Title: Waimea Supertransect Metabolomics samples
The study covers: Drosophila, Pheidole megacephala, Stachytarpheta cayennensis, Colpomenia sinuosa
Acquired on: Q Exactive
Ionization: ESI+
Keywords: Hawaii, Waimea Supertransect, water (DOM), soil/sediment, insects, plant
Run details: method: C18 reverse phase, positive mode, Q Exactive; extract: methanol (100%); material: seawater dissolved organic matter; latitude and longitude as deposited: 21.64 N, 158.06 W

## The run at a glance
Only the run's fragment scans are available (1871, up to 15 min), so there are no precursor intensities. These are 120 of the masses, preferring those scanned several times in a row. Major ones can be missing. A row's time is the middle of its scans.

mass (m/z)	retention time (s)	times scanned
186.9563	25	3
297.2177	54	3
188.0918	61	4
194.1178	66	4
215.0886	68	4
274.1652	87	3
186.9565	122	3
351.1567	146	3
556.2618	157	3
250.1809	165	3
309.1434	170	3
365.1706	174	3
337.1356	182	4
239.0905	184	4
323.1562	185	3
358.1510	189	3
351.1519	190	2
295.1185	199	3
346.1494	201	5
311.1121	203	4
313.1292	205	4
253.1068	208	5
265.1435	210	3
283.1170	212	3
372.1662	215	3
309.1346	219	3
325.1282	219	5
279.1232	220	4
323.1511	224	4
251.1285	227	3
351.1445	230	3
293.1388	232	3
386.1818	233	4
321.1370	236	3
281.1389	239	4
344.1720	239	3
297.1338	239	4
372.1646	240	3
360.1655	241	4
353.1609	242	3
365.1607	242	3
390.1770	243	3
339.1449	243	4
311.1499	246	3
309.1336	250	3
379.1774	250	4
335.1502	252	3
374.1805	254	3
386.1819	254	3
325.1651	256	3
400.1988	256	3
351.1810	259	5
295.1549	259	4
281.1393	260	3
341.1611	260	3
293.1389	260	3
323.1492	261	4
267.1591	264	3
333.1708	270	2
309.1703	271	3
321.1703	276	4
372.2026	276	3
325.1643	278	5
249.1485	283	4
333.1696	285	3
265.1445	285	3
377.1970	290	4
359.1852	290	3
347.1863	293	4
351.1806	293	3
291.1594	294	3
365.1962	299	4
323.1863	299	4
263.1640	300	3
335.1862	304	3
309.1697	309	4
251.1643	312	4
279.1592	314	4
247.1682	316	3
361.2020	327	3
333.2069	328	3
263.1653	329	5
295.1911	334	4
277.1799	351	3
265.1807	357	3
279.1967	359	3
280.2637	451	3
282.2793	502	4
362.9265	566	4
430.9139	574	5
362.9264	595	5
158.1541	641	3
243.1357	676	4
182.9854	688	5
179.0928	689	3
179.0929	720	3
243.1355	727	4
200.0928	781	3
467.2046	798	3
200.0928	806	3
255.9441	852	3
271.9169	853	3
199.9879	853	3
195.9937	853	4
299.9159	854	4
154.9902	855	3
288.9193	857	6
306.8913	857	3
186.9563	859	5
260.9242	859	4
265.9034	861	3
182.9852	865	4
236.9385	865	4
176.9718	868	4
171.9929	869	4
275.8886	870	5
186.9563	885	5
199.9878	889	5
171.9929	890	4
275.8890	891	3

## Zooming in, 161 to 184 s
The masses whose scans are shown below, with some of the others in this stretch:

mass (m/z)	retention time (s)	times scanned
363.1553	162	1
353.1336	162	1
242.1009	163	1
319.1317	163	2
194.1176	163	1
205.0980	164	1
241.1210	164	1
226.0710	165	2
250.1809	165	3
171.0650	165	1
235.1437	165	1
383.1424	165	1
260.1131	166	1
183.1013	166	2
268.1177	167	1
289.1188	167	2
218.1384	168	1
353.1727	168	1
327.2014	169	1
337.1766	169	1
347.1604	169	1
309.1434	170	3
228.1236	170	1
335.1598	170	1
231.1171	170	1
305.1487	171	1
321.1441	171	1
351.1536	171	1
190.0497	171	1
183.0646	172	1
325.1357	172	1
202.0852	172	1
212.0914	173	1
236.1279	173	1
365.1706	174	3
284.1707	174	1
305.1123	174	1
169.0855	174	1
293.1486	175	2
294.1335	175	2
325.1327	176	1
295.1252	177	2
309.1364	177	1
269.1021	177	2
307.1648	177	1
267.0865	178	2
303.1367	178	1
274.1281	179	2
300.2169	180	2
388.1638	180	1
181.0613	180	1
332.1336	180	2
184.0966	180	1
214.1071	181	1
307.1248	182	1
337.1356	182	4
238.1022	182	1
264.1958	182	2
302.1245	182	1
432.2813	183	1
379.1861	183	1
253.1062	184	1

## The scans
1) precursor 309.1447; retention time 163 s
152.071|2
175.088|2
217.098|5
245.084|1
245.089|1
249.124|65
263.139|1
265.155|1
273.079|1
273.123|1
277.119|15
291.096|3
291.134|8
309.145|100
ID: Likely formula C15H20N2O5 ([M+H]+, ion C15H21N2O5+). (p = 0.72).
Assigned peaks:
- 217.098 C12H13N2O2+ loss of C3H8O3
- 249.124 C13H17N2O3+ loss of C2H4O2
- 277.119 C14H17N2O4+ loss of CH4O
- 291.134 C15H19N2O4+ loss of H2O
- 309.145 C15H21N2O5+ (precursor)

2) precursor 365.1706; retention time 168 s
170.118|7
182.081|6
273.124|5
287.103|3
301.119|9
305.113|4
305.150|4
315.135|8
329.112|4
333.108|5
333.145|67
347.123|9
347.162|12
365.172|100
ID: Composition C18H25N2O6+; not identified further. (p = 0.91).
Assigned peaks:
- 170.118 C9H16NO2+ loss of C9H9NO4
- 182.081 C9H12NO3+ loss of C9H13NO3
- 273.124 C15H17N2O3+ loss of C3H8O3
- 287.103 C15H15N2O4+
- 301.119 C16H17N2O4+
- 305.150 C16H21N2O4+ loss of C2H4O2
- 315.135 C17H19N2O4+
- 333.145 C17H21N2O5+ loss of CH4O
- 347.162 C18H23N2O5+ loss of H2O
- 365.172 C18H25N2O6+ (precursor)

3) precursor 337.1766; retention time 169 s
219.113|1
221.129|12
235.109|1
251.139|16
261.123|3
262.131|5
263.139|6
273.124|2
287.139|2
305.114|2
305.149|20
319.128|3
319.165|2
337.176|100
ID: Composition C17H25N2O5+; not identified further. (p = 0.96).
Assigned peaks:
- 219.113 C12H15N2O2+ loss of C5H10O3
- 221.129 C12H17N2O2+ loss of C5H8O3
- 235.109 C12H15N2O3+ loss of C5H10O2
- 251.139 C13H19N2O3+ loss of C4H6O2
- 261.123 C14H17N2O3+ loss of C3H8O2
- 262.131 C14H18N2O3+•
- 263.139 C14H19N2O3+ loss of C3H6O2
- 273.124 C15H17N2O3+
- 287.139 C16H19N2O3+
- 305.149 C16H21N2O4+ loss of CH4O
- 319.165 C17H23N2O4+ loss of H2O
- 337.176 C17H25N2O5+ (precursor)

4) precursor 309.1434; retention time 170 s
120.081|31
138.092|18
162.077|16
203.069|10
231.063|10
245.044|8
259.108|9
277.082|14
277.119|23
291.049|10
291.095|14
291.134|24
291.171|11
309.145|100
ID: Tentative composition C15H21N2O5+. A better scan would help confirm this. (p = 0.89).
Assigned peaks:
- 120.081 C8H10N+ loss of C7H11NO5
- 138.092 C8H12NO+ loss of C7H9NO4
- 162.077 C6H12NO4+ loss of C9H9NO
- 259.108 C14H15N2O3+
- 277.119 C14H17N2O4+ loss of CH4O
- 291.134 C15H19N2O4+ loss of H2O
- 309.145 C15H21N2O5+ (precursor)

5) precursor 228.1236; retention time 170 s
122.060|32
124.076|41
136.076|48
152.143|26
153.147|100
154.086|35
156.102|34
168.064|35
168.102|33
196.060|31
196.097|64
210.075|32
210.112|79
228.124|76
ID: Likely formula C11H17NO4 ([M+H]+, ion C11H18NO4+). (p = 0.83).
Assigned peaks:
- 122.060 C7H8NO+ loss of C4H10O3
- 124.076 C7H10NO+ loss of C4H8O3
- 136.076 C8H10NO+ loss of C3H8O3
- 154.086 C8H12NO2+ loss of C3H6O2
- 156.102 C8H14NO2+ loss of C3H4O2
- 168.102 C9H14NO2+ loss of C2H4O2
- 196.097 C10H14NO3+ loss of CH4O
- 210.112 C11H16NO3+ loss of H2O
- 228.124 C11H18NO4+ (precursor)

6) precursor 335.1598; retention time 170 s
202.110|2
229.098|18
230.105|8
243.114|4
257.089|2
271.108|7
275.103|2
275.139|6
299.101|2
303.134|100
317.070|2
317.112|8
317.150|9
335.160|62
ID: Composition C17H23N2O5+; not identified further. (p = 0.90).
Assigned peaks:
- 229.098 C13H13N2O2+ loss of C4H10O3
- 243.114 C14H15N2O2+ loss of C3H8O3
- 271.108 C15H15N2O3+
- 275.139 C15H19N2O3+ loss of C2H4O2
- 303.134 C16H19N2O4+ loss of CH4O
- 317.150 C17H21N2O4+ loss of H2O
- 335.160 C17H23N2O5+ (precursor)

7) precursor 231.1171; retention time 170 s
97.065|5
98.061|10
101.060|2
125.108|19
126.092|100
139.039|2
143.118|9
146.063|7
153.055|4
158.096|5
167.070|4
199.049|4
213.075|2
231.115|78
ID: Low-mass fragments fit 125.108 C7H13N2+, 98.061 C5H8NO+, 97.065 C6H9O+. Candidate ion formulas, none certain: C10H19N2O2S+ 0.18.

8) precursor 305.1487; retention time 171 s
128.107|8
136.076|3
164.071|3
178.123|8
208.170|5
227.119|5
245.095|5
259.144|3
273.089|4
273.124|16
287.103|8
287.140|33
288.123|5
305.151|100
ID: Composition C16H21N2O4+; not identified further. (p = 0.96).
Assigned peaks:
- 128.107 C7H14NO+ loss of C9H7NO3
- 136.076 C8H10NO+ loss of C8H11NO3
- 164.071 C9H10NO2+ loss of C7H11NO2
- 178.123 C11H16NO+ loss of C5H5NO3
- 227.119 C14H15N2O+ loss of C2H6O3
- 259.144 C15H19N2O2+ loss of CH2O2
- 273.124 C15H17N2O3+ loss of CH4O
- 287.140 C16H19N2O3+ loss of H2O
- 288.123 C16H18NO4+ loss of NH3
- 305.151 C16H21N2O4+ (precursor)

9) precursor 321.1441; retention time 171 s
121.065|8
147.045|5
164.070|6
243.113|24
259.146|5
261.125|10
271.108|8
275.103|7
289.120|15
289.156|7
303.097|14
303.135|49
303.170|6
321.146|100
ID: Tentative composition C16H21N2O5+. A better scan would help confirm this. (p = 0.89).
Assigned peaks:
- 121.065 C8H9O+
- 147.045 C9H7O2+ loss of C7H14N2O3
- 164.070 C9H10NO2+ loss of C7H11NO3
- 243.113 C14H15N2O2+ loss of C2H6O3
- 259.146 C15H19N2O2+ loss of CH2O3
- 261.125 C14H17N2O3+ loss of C2H4O2
- 271.108 C15H15N2O3+
- 275.103 C14H15N2O4+ loss of C2H6O
- 289.120 C15H17N2O4+ loss of CH4O
- 303.135 C16H19N2O4+ loss of H2O
- 321.146 C16H21N2O5+ (precursor)

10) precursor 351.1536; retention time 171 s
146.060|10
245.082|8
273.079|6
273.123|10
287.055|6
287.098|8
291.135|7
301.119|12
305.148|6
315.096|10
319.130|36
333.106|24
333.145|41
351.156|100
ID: Tentative composition C17H23N2O6+. (p = 0.85).
Assigned peaks:
- 146.060 C9H8NO+
- 245.082 C14H13O4+ loss of C3H10N2O2
- 273.123 C12H19NO6+•
- 291.135 C15H19N2O4+ loss of C2H4O2
- 301.119 C16H17N2O4+
- 319.130 C16H19N2O5+ loss of CH4O
- 333.145 C17H21N2O5+ loss of H2O
- 351.156 C17H23N2O6+ (precursor)

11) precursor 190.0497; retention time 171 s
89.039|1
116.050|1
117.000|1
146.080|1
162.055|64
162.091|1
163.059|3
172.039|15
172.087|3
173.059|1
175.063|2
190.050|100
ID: Tentative composition C10H8NO3+. (p = 0.67).
Assigned peaks:
- 162.055 C9H8NO2+ loss of CO
- 172.039 C10H6NO2+ loss of H2O
- 190.050 C10H8NO3+ (precursor)

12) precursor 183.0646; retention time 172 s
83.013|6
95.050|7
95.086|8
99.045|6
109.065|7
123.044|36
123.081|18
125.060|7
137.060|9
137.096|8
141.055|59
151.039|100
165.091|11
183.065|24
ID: Composition C9H11O4+; not identified further. (p = 1.00).
Assigned peaks:
- 83.013 C4H3O2+ loss of C5H8O2
- 95.050 C6H7O+ loss of C3H4O3
- 95.086 C7H11+ loss of C2O4
- 99.045 C5H7O2+ loss of C4H4O2
- 109.065 C7H9O+ loss of C2H2O3
- 123.044 C7H7O2+ loss of C2H4O2
- 125.060 C7H9O2+ loss of C2H2O2
- 137.060 C8H9O2+ loss of CH2O2
- 141.055 C7H9O3+ loss of C2H2O
- 151.039 C8H7O3+ loss of CH4O
- 183.065 C9H11O4+ (precursor)

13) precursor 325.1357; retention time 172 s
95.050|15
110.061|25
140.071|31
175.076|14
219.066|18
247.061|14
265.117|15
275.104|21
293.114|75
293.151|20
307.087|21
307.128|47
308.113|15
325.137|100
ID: Mass differences fit H2O to 307.128, C2H4O2 to 265.117. Low-mass fragments fit 110.061 C6H8NO+, 95.050 C6H7O+.

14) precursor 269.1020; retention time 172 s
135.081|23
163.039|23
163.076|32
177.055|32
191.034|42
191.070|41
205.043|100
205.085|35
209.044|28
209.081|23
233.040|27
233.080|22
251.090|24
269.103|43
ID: Tentative composition C13H17O6+. May be an in-source fragment. (p = 0.74).
Assigned peaks:
- 135.081 C9H11O+ loss of C4H6O5
- 163.039 C9H7O3+ loss of C4H10O3
- 163.076 C10H11O2+ loss of C3H6O4
- 177.055 C10H9O3+ loss of C3H8O3
- 191.034 C10H7O4+
- 209.081 C11H13O4+ loss of C2H4O2
- 269.103 C13H17O6+ (precursor)

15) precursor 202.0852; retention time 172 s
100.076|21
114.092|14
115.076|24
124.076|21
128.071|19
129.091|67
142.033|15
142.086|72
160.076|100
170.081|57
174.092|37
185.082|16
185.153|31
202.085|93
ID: Mass differences fit CO to 174.092, C2H2O to 160.076. Low-mass fragments fit 128.071 C6H10NO2+, 114.092 C6H12NO+, 100.076 C5H10NO+.

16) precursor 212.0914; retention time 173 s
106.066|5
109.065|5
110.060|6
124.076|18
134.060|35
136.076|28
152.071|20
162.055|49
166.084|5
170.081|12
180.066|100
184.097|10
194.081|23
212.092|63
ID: Composition C10H14NO4+; not identified further. (p = 1.00).
Assigned peaks:
- 106.066 C7H8N+ loss of C3H6O4
- 109.065 C7H9O+ loss of C3H5NO3
- 110.060 C6H8NO+ loss of C4H6O3
- 124.076 C7H10NO+ loss of C3H4O3
- 134.060 C8H8NO+ loss of C2H6O3
- 136.076 C8H10NO+ loss of C2H4O3
- 152.071 C8H10NO2+ loss of C2H4O2
- 162.055 C9H8NO2+
- 170.081 C8H12NO3+ loss of C2H2O
- 180.066 C9H10NO3+ loss of CH4O
- 184.097 C9H14NO3+ loss of CO
- 194.081 C10H12NO3+ loss of H2O
- 212.092 C10H14NO4+ (precursor)

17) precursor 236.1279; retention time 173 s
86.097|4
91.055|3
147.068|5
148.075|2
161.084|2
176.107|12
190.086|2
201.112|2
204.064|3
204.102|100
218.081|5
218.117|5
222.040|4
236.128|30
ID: Likely formula C13H17NO3 ([M+H]+, ion C13H18NO3+). (p = 0.86).
Assigned peaks:
- 86.097 C5H12N+ loss of C8H6O3
- 176.107 C11H14NO+ loss of C2H4O2
- 204.102 C12H14NO2+ loss of CH4O
- 218.117 C13H16NO2+ loss of H2O
- 236.128 C13H18NO3+ (precursor)

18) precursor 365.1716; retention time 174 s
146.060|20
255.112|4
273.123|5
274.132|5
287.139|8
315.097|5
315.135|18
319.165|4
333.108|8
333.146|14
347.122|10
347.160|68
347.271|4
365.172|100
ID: Likely formula C18H24N2O6 ([M+H]+, ion C18H25N2O6+). A better scan would help confirm this. (p = 0.79).
Assigned peaks:
- 146.060 C9H8NO+
- 273.123 C15H17N2O3+ loss of C3H8O3
- 287.139 C16H19N2O3+ loss of C2H6O3
- 315.135 C17H19N2O4+
- 319.165 C17H23N2O4+ loss of CH2O2
- 333.146 C17H21N2O5+ loss of CH4O
- 347.160 C18H23N2O5+ loss of H2O
- 365.172 C18H25N2O6+ (precursor)

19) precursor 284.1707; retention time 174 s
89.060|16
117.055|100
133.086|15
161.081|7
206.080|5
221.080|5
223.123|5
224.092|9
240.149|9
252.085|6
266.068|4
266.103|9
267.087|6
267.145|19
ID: Likely formula C11H22O7 ([M+NH4]+, ion C11H26NO7+). (p = 0.96).
Assigned peaks:
- 89.060 C4H9O2+ loss of C7H17NO5
- 117.055 C5H9O3+
- 133.086 C6H13O3+ loss of C5H13NO4
- 267.145 C11H23O7+ loss of NH3

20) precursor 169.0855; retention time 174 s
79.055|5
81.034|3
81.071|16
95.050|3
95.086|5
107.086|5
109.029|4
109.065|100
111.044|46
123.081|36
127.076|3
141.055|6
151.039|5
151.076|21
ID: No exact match. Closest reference: 3-hydroxy-4,6-nonadienoic acid, CCC=CC=CC(O)CC(=O)O ([M+H-H2O]+ 153.0910), shifted by +15.9949 (+O). That gives C9H13O3+. The link is tentative.
Assigned peaks:
- 79.055 C6H7+ loss of C3H6O3
- 81.034 C5H5O+ loss of C4H8O2
- 81.071 C6H9+ loss of C3H4O3
- 95.050 C6H7O+ loss of C3H6O2
- 107.086 C8H11+ loss of CH2O3
- 109.065 C7H9O+ loss of C2H4O2
- 111.044 C6H7O2+ loss of C3H6O
- 123.081 C8H11O+ loss of CH2O2
- 127.076 C7H11O2+ loss of C2H2O
- 151.076 C9H11O2+ loss of H2O

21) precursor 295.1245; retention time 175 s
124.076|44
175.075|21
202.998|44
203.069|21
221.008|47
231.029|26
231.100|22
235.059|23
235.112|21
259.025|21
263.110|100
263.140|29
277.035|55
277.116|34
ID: Not annotated.

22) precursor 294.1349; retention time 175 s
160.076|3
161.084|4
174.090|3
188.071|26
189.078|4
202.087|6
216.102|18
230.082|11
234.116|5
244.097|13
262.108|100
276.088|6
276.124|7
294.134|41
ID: Likely formula C15H19NO5 ([M+H]+, ion C15H20NO5+). (p = 0.89).
Assigned peaks:
- 188.071 C11H10NO2+ loss of C4H10O3
- 202.087 C12H12NO2+ loss of C3H8O3
- 216.102 C13H14NO2+ loss of C2H6O3
- 230.082 C13H12NO3+
- 244.097 C14H14NO3+
- 262.108 C14H16NO4+ loss of CH4O
- 276.124 C15H18NO4+ loss of H2O
- 294.134 C15H20NO5+ (precursor)

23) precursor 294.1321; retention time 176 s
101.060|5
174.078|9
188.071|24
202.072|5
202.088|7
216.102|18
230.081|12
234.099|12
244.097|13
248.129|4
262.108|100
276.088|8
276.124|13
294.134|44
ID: Likely formula C15H19NO5 ([M+H]+, ion C15H20NO5+). (p = 0.87).
Assigned peaks:
- 101.060 C5H9O2+ loss of C10H11NO3
- 174.078 C7H12NO4+ loss of C8H8O
- 188.071 C11H10NO2+ loss of C4H10O3
- 202.072 C8H12NO5+ loss of C7H8
- 216.102 C13H14NO2+ loss of C2H6O3
- 230.081 C13H12NO3+
- 244.097 C14H14NO3+
- 248.129 C14H18NO3+ loss of CH2O2
- 262.108 C14H16NO4+ loss of CH4O
- 276.124 C15H18NO4+ loss of H2O
- 294.134 C15H20NO5+ (precursor)

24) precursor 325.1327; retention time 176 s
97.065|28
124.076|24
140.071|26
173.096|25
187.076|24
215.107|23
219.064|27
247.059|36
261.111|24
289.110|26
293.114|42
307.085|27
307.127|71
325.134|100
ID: Low-mass fragments fit 97.065 C6H9O+.

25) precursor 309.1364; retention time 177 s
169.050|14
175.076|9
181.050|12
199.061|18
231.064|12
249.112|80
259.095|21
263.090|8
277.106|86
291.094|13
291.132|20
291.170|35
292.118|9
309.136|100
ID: Not annotated.

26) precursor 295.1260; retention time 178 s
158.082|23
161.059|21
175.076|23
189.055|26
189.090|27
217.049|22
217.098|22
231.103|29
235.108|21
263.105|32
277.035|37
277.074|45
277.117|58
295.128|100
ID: Mass differences fit H2O to 277.117. Low-mass fragments fit 158.082 C7H12NO3+.

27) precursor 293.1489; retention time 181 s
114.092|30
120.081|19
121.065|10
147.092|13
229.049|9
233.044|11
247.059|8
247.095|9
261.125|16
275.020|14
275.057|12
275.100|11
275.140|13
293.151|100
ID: Composition C15H21N2O4+; not identified further. A better scan would help confirm this. (p = 0.92).
Chance of each structure for C15H20N2O4 [M+H]+:
- 0.13 Bripiodionen, CC(C)C1OC(=C2C(=O)C(CC(N)=O)N=C2O)C=CC1C
- 0.10 Epiderstatin, CC1CC(C)C(O)=NC1=CC(=O)CC1CC(=O)N=C(O)C1
- 0.03 CC1CC(C)C(O)=C(C(=N)CC2CC(=O)NC(=O)C2)C1=O
- 0.74 none of these
Assigned peaks:
- 114.092 C6H12NO+ loss of C9H9NO3
- 120.081 C8H10N+ loss of C7H11NO4
- 121.065 C8H9O+ loss of C7H12N2O3
- 147.092 C9H11N2+ loss of C6H10O4
- 261.125 C14H17N2O3+ loss of CH4O
- 275.140 C15H19N2O3+ loss of H2O
- 293.151 C15H21N2O4+ (precursor)

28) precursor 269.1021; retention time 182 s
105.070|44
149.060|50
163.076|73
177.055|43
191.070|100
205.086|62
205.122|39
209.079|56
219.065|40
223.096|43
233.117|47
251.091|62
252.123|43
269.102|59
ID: Composition C13H17O6+; not identified further. (p = 1.00).
Assigned peaks:
- 105.070 C8H9+ loss of C5H8O6
- 149.060 C9H9O2+ loss of C4H8O4
- 163.076 C10H11O2+ loss of C3H6O4
- 177.055 C10H9O3+ loss of C3H8O3
- 191.070 C11H11O3+ loss of C2H6O3
- 205.086 C12H13O3+ loss of CH2O2 + H2O
- 223.096 C12H15O4+ loss of CH2O2
- 269.102 C13H17O6+ (precursor)

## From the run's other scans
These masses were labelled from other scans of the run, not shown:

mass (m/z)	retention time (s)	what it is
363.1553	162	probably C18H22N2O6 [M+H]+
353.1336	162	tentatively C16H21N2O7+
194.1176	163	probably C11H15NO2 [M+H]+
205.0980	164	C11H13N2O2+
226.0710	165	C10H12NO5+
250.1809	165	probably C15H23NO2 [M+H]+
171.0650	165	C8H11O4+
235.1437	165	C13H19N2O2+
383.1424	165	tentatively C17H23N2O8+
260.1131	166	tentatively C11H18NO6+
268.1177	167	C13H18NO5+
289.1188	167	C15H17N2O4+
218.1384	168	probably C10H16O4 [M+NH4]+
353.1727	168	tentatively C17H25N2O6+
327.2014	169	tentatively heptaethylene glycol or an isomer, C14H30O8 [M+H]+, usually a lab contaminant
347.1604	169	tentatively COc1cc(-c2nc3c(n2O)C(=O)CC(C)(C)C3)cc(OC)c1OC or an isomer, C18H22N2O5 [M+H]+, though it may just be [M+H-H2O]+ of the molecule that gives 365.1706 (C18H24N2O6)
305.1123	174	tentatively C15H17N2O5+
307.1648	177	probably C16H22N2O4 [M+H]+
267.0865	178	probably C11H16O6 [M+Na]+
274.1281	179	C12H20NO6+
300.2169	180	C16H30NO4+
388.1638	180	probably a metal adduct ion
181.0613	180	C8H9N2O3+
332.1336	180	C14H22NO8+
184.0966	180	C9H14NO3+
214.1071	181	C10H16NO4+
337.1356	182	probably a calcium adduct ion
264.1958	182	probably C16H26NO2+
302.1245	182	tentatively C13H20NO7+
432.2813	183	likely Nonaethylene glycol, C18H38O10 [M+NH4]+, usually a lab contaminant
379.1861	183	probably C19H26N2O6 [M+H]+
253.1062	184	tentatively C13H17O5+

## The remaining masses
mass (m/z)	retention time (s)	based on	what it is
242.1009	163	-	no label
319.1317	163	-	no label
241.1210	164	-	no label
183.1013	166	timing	probably [M+H-H2O]+ of the molecule that gives 218.1384 (C10H16O4)
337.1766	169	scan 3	C17H25N2O5+
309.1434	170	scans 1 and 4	probably C15H20N2O5 [M+H]+
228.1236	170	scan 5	probably C11H17NO4 [M+H]+
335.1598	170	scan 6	C17H23N2O5+
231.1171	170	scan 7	no label
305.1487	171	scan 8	C16H21N2O4+
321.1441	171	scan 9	tentatively C16H21N2O5+
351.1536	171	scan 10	tentatively C17H23N2O6+
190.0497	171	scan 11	tentatively C10H8NO3+
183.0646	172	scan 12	C9H11O4+
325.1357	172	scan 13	no label
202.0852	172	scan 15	no label
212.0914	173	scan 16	C10H14NO4+
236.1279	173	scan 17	probably C13H17NO3 [M+H]+
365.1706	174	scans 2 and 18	probably C18H24N2O6 [M+H]+
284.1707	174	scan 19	probably C11H22O7 [M+NH4]+
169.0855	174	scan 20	C9H13O3+
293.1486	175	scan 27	probably C15H21N2O4+
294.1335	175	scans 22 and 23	probably C15H19NO5 [M+H]+
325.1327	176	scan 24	no label
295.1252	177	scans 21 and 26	no label
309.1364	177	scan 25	no label
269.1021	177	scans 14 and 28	tentatively C13H17O6+
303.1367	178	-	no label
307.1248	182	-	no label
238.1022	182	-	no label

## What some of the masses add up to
- At 168 s, 2 masses probably come from one molecule, C10H16O4: 218.1384 [M+NH4]+ and 183.1013 [M+H-H2O]+.